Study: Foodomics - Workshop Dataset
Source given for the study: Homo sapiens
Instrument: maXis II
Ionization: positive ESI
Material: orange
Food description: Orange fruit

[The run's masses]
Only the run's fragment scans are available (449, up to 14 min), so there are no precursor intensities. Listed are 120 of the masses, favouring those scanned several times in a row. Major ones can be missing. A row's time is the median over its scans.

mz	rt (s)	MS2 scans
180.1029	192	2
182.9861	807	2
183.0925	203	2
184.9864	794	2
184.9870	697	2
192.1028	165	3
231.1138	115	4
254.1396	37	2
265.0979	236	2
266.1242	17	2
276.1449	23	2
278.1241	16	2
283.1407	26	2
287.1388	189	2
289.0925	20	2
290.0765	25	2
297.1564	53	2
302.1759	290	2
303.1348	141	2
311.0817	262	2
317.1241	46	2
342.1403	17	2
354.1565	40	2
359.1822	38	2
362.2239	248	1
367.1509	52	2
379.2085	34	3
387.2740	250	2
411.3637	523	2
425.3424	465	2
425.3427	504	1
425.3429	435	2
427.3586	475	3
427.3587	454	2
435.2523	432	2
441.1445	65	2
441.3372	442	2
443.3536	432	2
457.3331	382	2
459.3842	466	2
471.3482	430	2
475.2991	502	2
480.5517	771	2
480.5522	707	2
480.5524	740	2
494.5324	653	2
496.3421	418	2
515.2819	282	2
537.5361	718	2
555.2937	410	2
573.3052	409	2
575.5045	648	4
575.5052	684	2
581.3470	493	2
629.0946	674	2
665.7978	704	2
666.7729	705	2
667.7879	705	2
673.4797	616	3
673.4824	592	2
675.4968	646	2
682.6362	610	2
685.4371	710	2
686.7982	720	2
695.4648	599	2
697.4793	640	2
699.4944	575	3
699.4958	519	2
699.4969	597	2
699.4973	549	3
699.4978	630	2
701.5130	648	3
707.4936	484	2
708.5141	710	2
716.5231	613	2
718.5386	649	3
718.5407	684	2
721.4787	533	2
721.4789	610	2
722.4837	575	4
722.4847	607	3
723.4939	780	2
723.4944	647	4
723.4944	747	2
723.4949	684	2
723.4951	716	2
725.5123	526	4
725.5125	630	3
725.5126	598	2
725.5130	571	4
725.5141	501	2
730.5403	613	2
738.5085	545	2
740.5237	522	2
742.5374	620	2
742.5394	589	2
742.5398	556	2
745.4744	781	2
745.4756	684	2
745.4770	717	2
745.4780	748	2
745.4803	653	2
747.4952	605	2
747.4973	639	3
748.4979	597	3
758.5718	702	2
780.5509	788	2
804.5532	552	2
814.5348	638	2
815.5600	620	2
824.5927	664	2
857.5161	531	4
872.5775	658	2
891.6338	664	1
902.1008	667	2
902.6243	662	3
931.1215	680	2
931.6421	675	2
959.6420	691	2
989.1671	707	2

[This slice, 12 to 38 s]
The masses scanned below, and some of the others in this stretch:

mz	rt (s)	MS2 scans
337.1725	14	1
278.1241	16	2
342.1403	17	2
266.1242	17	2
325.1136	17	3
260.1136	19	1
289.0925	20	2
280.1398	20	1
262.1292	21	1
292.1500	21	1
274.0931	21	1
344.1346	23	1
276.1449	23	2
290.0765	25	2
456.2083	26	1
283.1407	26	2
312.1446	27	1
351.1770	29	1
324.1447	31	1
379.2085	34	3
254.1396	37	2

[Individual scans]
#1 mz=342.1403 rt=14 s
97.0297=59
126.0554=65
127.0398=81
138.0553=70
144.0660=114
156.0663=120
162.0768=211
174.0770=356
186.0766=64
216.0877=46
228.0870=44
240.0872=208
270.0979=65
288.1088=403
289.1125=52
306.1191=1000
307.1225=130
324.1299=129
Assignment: C12H24NO10+; most likely C12H23NO10 as [M+H]+. No structure assigned. (p = 0.97)

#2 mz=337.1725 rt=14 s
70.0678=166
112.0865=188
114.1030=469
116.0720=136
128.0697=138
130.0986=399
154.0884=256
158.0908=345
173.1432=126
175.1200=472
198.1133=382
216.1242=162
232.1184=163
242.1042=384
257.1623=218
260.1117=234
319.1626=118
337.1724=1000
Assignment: C12H25N4O7+; most likely C12H24N4O7 as [M+H]+. No structure assigned. (p = 0.93).
Ranked candidates for C12H24N4O7 [M+H]+:
- 0.17 N2-Fructopyranosylarginine, N=C(N)NCCCC(NCC1(O)OCC(O)C(O)C1O)C(=O)O
- 0.08 NC(N)=NCCCC(NC(C=O)C(O)C(O)C(O)CO)C(=O)O (in silico)
- 0.07 NC(N)=NCCCC(NC1C(O)OC(CO)C(O)C1O)C(=O)O
- 0.06 NC(N)=NCCCC(NCC(=O)C(O)C(O)C(O)CO)C(=O)O
- 0.62 none of these

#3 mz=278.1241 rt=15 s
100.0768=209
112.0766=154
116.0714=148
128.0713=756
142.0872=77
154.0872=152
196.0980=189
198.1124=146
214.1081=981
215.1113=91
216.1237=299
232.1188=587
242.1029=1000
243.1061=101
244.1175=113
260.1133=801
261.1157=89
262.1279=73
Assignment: C11H20NO7+; most likely C11H19NO7 as [M+H]+. No structure assigned. (p = 0.98). Likely class: Carboxylic acids and derivatives.
Ranked candidates for C11H19NO7 [M+H]+:
- 0.25 O=C(CN1CCCC1C(=O)O)C(O)C(O)C(O)CO
- 0.12 O=C(O)C1CCCN1CC1(O)OCC(O)C(O)C1O
- 0.07 N-(1-Deoxy-1-fructosyl)proline, O=C(O)C1CCCN1CC1(O)OC(CO)C(O)C1O
- 0.05 O=C(O)C1CCCN1C1C(O)OC(CO)C(O)C1O
- 0.51 none of these

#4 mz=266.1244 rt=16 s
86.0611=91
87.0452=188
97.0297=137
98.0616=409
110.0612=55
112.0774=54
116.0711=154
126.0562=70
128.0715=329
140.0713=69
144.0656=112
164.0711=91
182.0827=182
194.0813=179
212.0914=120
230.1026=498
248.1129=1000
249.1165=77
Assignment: Neutral losses: 2 H2O to 230.1026. C10H20NO7+; most likely C10H19NO7 as [M+H]+. No structure assigned. (p = 0.97). Likely class: Carboxylic acids and derivatives.
Ranked candidates for C10H19NO7 [M+H]+:
- 0.30 1-[(3-carboxypropyl)amino]-1-deoxy-fructofuranose, O=C(O)CCCNCC1(O)OC(CO)C(O)C1O
- 0.09 O=C(O)CCCNCC1(O)OCC(O)C(O)C1O
- 0.06 O=C(O)CCCNC1C(O)OC(CO)C(O)C1O
- 0.04 O=C(O)CCCNCC(=O)C(O)C(O)C(O)CO
- 0.03 O=C(O)CCCNCC1OC(O)(CO)C(O)C1O
- 0.48 none of these

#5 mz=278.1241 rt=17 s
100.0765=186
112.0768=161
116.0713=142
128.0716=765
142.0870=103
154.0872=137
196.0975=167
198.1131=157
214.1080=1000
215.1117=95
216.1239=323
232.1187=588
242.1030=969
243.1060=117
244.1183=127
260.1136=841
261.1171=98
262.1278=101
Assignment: C11H20NO7+; most likely C11H19NO7 as [M+H]+. No structure assigned. (p = 0.98).
Ranked candidates for C11H19NO7 [M+H]+:
- 0.25 O=C(CN1CCCC1C(=O)O)C(O)C(O)C(O)CO
- 0.12 O=C(O)C1CCCN1CC1(O)OCC(O)C(O)C1O
- 0.07 N-(1-Deoxy-1-fructosyl)proline, O=C(O)C1CCCN1CC1(O)OC(CO)C(O)C1O
- 0.05 O=C(O)C1CCCN1C1C(O)OC(CO)C(O)C1O
- 0.51 none of these

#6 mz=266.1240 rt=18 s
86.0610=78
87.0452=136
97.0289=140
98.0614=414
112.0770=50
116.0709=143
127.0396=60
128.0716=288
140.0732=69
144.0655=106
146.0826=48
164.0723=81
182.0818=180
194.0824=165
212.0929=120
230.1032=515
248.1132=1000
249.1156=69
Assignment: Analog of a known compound (O=CC(NCC(O)C(O)CO)C(O)C(O)C(O)CO); mass difference -18.0106, -H2O. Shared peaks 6, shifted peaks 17. Ion formula C10H20NO7+. Treat the relationship as a lead only.

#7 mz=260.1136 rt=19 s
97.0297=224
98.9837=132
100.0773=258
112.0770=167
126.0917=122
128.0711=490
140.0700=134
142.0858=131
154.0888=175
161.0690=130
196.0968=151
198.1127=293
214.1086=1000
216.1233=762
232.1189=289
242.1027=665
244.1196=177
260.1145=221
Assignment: Elutes with scan 3, and the two masses fit one molecule, C11H19NO7, as [M+H]+ there and [M+H-H2O]+ here. That would make the ion C11H18NO6+.

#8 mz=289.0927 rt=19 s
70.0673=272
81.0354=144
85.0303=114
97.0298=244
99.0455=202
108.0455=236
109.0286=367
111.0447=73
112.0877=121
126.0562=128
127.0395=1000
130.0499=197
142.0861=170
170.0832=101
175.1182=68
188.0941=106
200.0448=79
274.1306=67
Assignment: Composition C12H17O8+; not identified further. (p = 0.99)

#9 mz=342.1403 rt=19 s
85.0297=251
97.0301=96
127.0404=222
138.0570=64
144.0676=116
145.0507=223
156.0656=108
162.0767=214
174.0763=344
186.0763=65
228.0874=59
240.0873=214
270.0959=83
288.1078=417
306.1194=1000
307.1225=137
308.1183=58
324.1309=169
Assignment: C12H24NO10+; most likely C12H23NO10 as [M+H]+. No structure assigned. (p = 0.95)

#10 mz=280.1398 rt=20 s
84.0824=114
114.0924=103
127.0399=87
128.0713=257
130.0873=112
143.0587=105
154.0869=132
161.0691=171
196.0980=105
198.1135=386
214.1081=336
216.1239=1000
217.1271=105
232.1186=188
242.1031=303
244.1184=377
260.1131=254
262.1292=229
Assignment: C11H22NO7+; most likely C11H21NO7 as [M+H]+. No structure assigned. (p = 0.95). Likely class: Carboxylic acids and derivatives.
Ranked candidates for C11H21NO7 [M+H]+:
- 0.22 CC(C)C(NCC(=O)C(O)C(O)C(O)CO)C(=O)O
- 0.20 N-(1-Deoxy-1-fructosyl)valine, CC(C)C(NCC1(O)OC(CO)C(O)C1O)C(=O)O
- 0.19 N-(1-deoxy-fructopyranos-1-yl)-valine betaine, CC(C)C(NCC1(O)OCC(O)C(O)C1O)C(=O)O
- 0.08 CC(C)C(NC(C=O)C(O)C(O)C(O)CO)C(=O)O
- 0.31 none of these

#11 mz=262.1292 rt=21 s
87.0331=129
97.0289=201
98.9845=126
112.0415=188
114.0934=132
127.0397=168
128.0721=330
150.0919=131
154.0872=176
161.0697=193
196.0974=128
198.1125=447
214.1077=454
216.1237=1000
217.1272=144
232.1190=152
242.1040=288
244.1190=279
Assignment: Elutes with scan 10, and the two masses fit one molecule, C11H21NO7, as [M+H]+ there and [M+H-H2O]+ here. So this ion is probably C11H20NO6+.

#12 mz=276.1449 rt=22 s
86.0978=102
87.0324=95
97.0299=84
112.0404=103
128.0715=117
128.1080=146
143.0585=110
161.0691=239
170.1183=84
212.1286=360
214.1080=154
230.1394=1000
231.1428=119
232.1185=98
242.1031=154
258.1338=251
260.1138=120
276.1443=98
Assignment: Composition C12H22NO6+; not identified further. (p = 1.00) Likely class: Carboxylic acids and derivatives.

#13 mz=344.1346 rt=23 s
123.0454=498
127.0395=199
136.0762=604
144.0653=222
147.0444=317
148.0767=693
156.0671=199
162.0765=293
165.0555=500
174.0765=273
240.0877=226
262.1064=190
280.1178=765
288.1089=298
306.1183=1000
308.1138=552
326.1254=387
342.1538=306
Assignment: Neutral losses: H2O to 326.1254, 2 H2O to 308.1138. Composition C15H22NO8+; not identified further. (p = 1.00) Likely class: Carboxylic acids and derivatives.

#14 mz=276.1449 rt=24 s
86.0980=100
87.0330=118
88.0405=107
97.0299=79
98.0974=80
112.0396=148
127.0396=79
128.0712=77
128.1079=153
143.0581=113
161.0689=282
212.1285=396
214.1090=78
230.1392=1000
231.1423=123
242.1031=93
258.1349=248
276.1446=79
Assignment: Composition C12H22NO6+; not identified further. (p = 1.00) Likely class: Carboxylic acids and derivatives.

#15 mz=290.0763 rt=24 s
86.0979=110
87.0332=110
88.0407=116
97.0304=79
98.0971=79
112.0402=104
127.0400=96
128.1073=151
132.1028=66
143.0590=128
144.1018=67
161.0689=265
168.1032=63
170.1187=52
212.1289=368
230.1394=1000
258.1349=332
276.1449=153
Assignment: Fragments with one fitting formula: 127.0400 C6H7O3+, 112.0402 C5H6NO2+, 88.0407 C3H6NO2+.

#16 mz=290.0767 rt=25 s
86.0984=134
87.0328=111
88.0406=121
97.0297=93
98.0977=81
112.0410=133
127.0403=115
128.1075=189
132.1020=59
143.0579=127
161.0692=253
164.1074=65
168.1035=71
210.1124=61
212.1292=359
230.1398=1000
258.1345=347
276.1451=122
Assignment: Fragments with one fitting formula: 127.0403 C6H7O3+, 97.0297 C5H5O2+, 88.0406 C3H6NO2+.

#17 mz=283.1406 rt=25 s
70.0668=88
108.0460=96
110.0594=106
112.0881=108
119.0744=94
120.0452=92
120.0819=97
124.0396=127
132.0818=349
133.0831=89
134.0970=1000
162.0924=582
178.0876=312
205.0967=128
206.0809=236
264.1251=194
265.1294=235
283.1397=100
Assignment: C12H19N4O4+; most likely C12H18N4O4 as [M+H]+. No structure assigned. (p = 0.92)

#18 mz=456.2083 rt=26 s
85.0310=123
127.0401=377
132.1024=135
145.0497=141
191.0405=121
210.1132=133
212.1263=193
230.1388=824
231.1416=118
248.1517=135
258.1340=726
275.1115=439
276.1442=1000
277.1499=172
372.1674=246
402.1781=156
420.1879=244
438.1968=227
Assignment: Neutral losses: 2 H2O to 420.1879, 3 H2O to 402.1781, C6H12O6 to 276.1442, C12H20O10 to 132.1024. C18H34NO12+; most likely C18H33NO12 as [M+H]+. No structure assigned. (p = 0.94).
Ranked candidates for C18H33NO12 [M+H]+:
- 0.23 CC(C)CC(NCC1(O)OCC(O)C(OC2OC(CO)C(O)C(O)C2O)C1O)C(=O)O
- 0.13 CC(C)CC(NCC1(O)OC(CO)C(OC2OC(CO)C(O)C(O)C2O)C1O)C(=O)O
- 0.64 none of these

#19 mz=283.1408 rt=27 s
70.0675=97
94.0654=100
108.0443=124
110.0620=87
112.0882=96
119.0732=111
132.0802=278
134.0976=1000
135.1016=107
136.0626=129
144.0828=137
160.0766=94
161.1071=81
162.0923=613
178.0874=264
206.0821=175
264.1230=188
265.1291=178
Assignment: C12H19N4O4+; most likely C12H18N4O4 as [M+H]+. No structure assigned. (p = 0.92) Likely class: Carboxylic acids and derivatives.

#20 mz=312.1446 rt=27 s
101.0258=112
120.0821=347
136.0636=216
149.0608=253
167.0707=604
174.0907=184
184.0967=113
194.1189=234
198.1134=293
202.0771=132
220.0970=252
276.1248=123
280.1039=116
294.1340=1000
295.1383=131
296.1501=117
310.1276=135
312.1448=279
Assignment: Neutral losses: H2O to 294.1340, 2 H2O to 276.1248. C15H22NO6+; most likely C15H21NO6 as [M+H]+. No structure assigned. (p = 0.85)

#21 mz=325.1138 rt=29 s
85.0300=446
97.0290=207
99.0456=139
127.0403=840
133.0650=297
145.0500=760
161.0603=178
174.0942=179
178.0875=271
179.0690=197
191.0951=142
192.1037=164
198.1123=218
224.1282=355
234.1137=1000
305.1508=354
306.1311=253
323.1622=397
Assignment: Neutral losses: C6H12O6 to 145.0500. Composition C12H21O10+; not identified further.

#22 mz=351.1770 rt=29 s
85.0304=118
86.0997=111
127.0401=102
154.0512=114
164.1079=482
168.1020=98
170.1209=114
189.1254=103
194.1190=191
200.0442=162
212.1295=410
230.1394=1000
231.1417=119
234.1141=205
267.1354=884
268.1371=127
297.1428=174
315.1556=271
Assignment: C14H27N2O8+; most likely C14H26N2O8 as [M+H]+. No structure assigned. (p = 0.96). Likely class: Carboxylic acids and derivatives.
Ranked candidates for C14H26N2O8 [M+H]+:
- 0.10 CC(C)CC(NCC(=O)C(O)C(O)C(O)CO)C(=O)NCC(=O)O (in silico)
- 0.04 CCC(C)C(NCC(=O)C(O)C(O)C(O)CO)C(=O)NCC(=O)O (in silico)
- 0.86 none of these

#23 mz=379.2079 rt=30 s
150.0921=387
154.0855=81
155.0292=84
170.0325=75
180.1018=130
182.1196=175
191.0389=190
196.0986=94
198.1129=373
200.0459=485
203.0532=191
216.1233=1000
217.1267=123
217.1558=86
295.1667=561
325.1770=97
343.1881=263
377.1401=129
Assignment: C16H31N2O8+; most likely C16H30N2O8 as [M+H]+. No structure assigned. (p = 0.94). Likely class: Carboxylic acids and derivatives.
Ranked candidates for C16H30N2O8 [M+H]+:
- 0.10 CC(C)C(NC(=O)C(NCC(=O)C(O)C(O)C(O)CO)C(C)C)C(=O)O (in silico)
- 0.04 CC(C)C(NC(=O)C(NCC1(O)OCC(O)C(O)C1O)C(C)C)C(=O)O (in silico)
- 0.86 none of these

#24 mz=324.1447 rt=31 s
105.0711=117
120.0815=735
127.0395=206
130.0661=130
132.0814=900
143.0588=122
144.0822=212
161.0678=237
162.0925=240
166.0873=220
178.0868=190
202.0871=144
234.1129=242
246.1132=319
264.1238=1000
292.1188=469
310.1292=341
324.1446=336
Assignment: Composition C16H22NO6+; not identified further. (p = 0.98)

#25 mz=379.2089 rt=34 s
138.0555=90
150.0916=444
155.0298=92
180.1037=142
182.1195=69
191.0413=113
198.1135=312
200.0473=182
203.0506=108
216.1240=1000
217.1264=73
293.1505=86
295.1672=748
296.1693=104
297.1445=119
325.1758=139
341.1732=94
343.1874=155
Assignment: C16H31N2O8+; most likely C16H30N2O8 as [M+H]+. No structure assigned. (p = 0.95). Likely class: Carboxylic acids and derivatives.
Ranked candidates for C16H30N2O8 [M+H]+:
- 0.10 CC(C)C(NC(=O)C(NCC(=O)C(O)C(O)C(O)CO)C(C)C)C(=O)O (in silico)
- 0.04 CC(C)C(NC(=O)C(NCC1(O)OCC(O)C(O)C1O)C(C)C)C(=O)O (in silico)
- 0.86 none of these

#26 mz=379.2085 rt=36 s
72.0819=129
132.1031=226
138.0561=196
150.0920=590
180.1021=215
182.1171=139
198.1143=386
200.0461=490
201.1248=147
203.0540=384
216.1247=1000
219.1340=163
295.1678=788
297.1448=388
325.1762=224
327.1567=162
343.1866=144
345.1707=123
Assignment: Neutral losses: 3 H2O to 325.1762. C16H31N2O8+; most likely C16H30N2O8 as [M+H]+. No structure assigned. (p = 0.86)

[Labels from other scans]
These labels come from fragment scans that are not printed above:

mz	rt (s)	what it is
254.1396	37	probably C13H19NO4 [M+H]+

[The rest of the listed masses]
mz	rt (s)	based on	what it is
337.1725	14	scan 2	probably C12H24N4O7 [M+H]+
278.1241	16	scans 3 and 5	probably C11H19NO7 [M+H]+
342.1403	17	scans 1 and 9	probably C12H23NO10 [M+H]+
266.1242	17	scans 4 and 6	probably C10H19NO7 [M+H]+
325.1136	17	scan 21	probably C12H21O10+
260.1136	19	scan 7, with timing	probably [M+H-H2O]+ of the molecule that gives 278.1241 (C11H19NO7)
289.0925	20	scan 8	C12H17O8+
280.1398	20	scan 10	probably C11H21NO7 [M+H]+
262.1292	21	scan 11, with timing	probably [M+H-H2O]+ of the molecule that gives 280.1398 (C11H21NO7)
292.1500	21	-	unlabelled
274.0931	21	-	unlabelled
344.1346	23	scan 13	C15H22NO8+
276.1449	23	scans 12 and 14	C12H22NO6+
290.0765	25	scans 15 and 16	unlabelled
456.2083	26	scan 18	probably C18H33NO12 [M+H]+
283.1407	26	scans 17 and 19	probably C12H18N4O4 [M+H]+
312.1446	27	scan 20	probably C15H21NO6 [M+H]+
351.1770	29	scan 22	probably C14H26N2O8 [M+H]+
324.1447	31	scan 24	C16H22NO6+
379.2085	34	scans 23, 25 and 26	probably C16H30N2O8 [M+H]+

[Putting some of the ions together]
- At 16 s, 2 masses probably come from one molecule, C11H19NO7: 278.1241 [M+H]+ and 260.1136 [M+H-H2O]+.
- At 20 s, 2 masses probably come from one molecule, C11H21NO7: 280.1398 [M+H]+ and 262.1292 [M+H-H2O]+.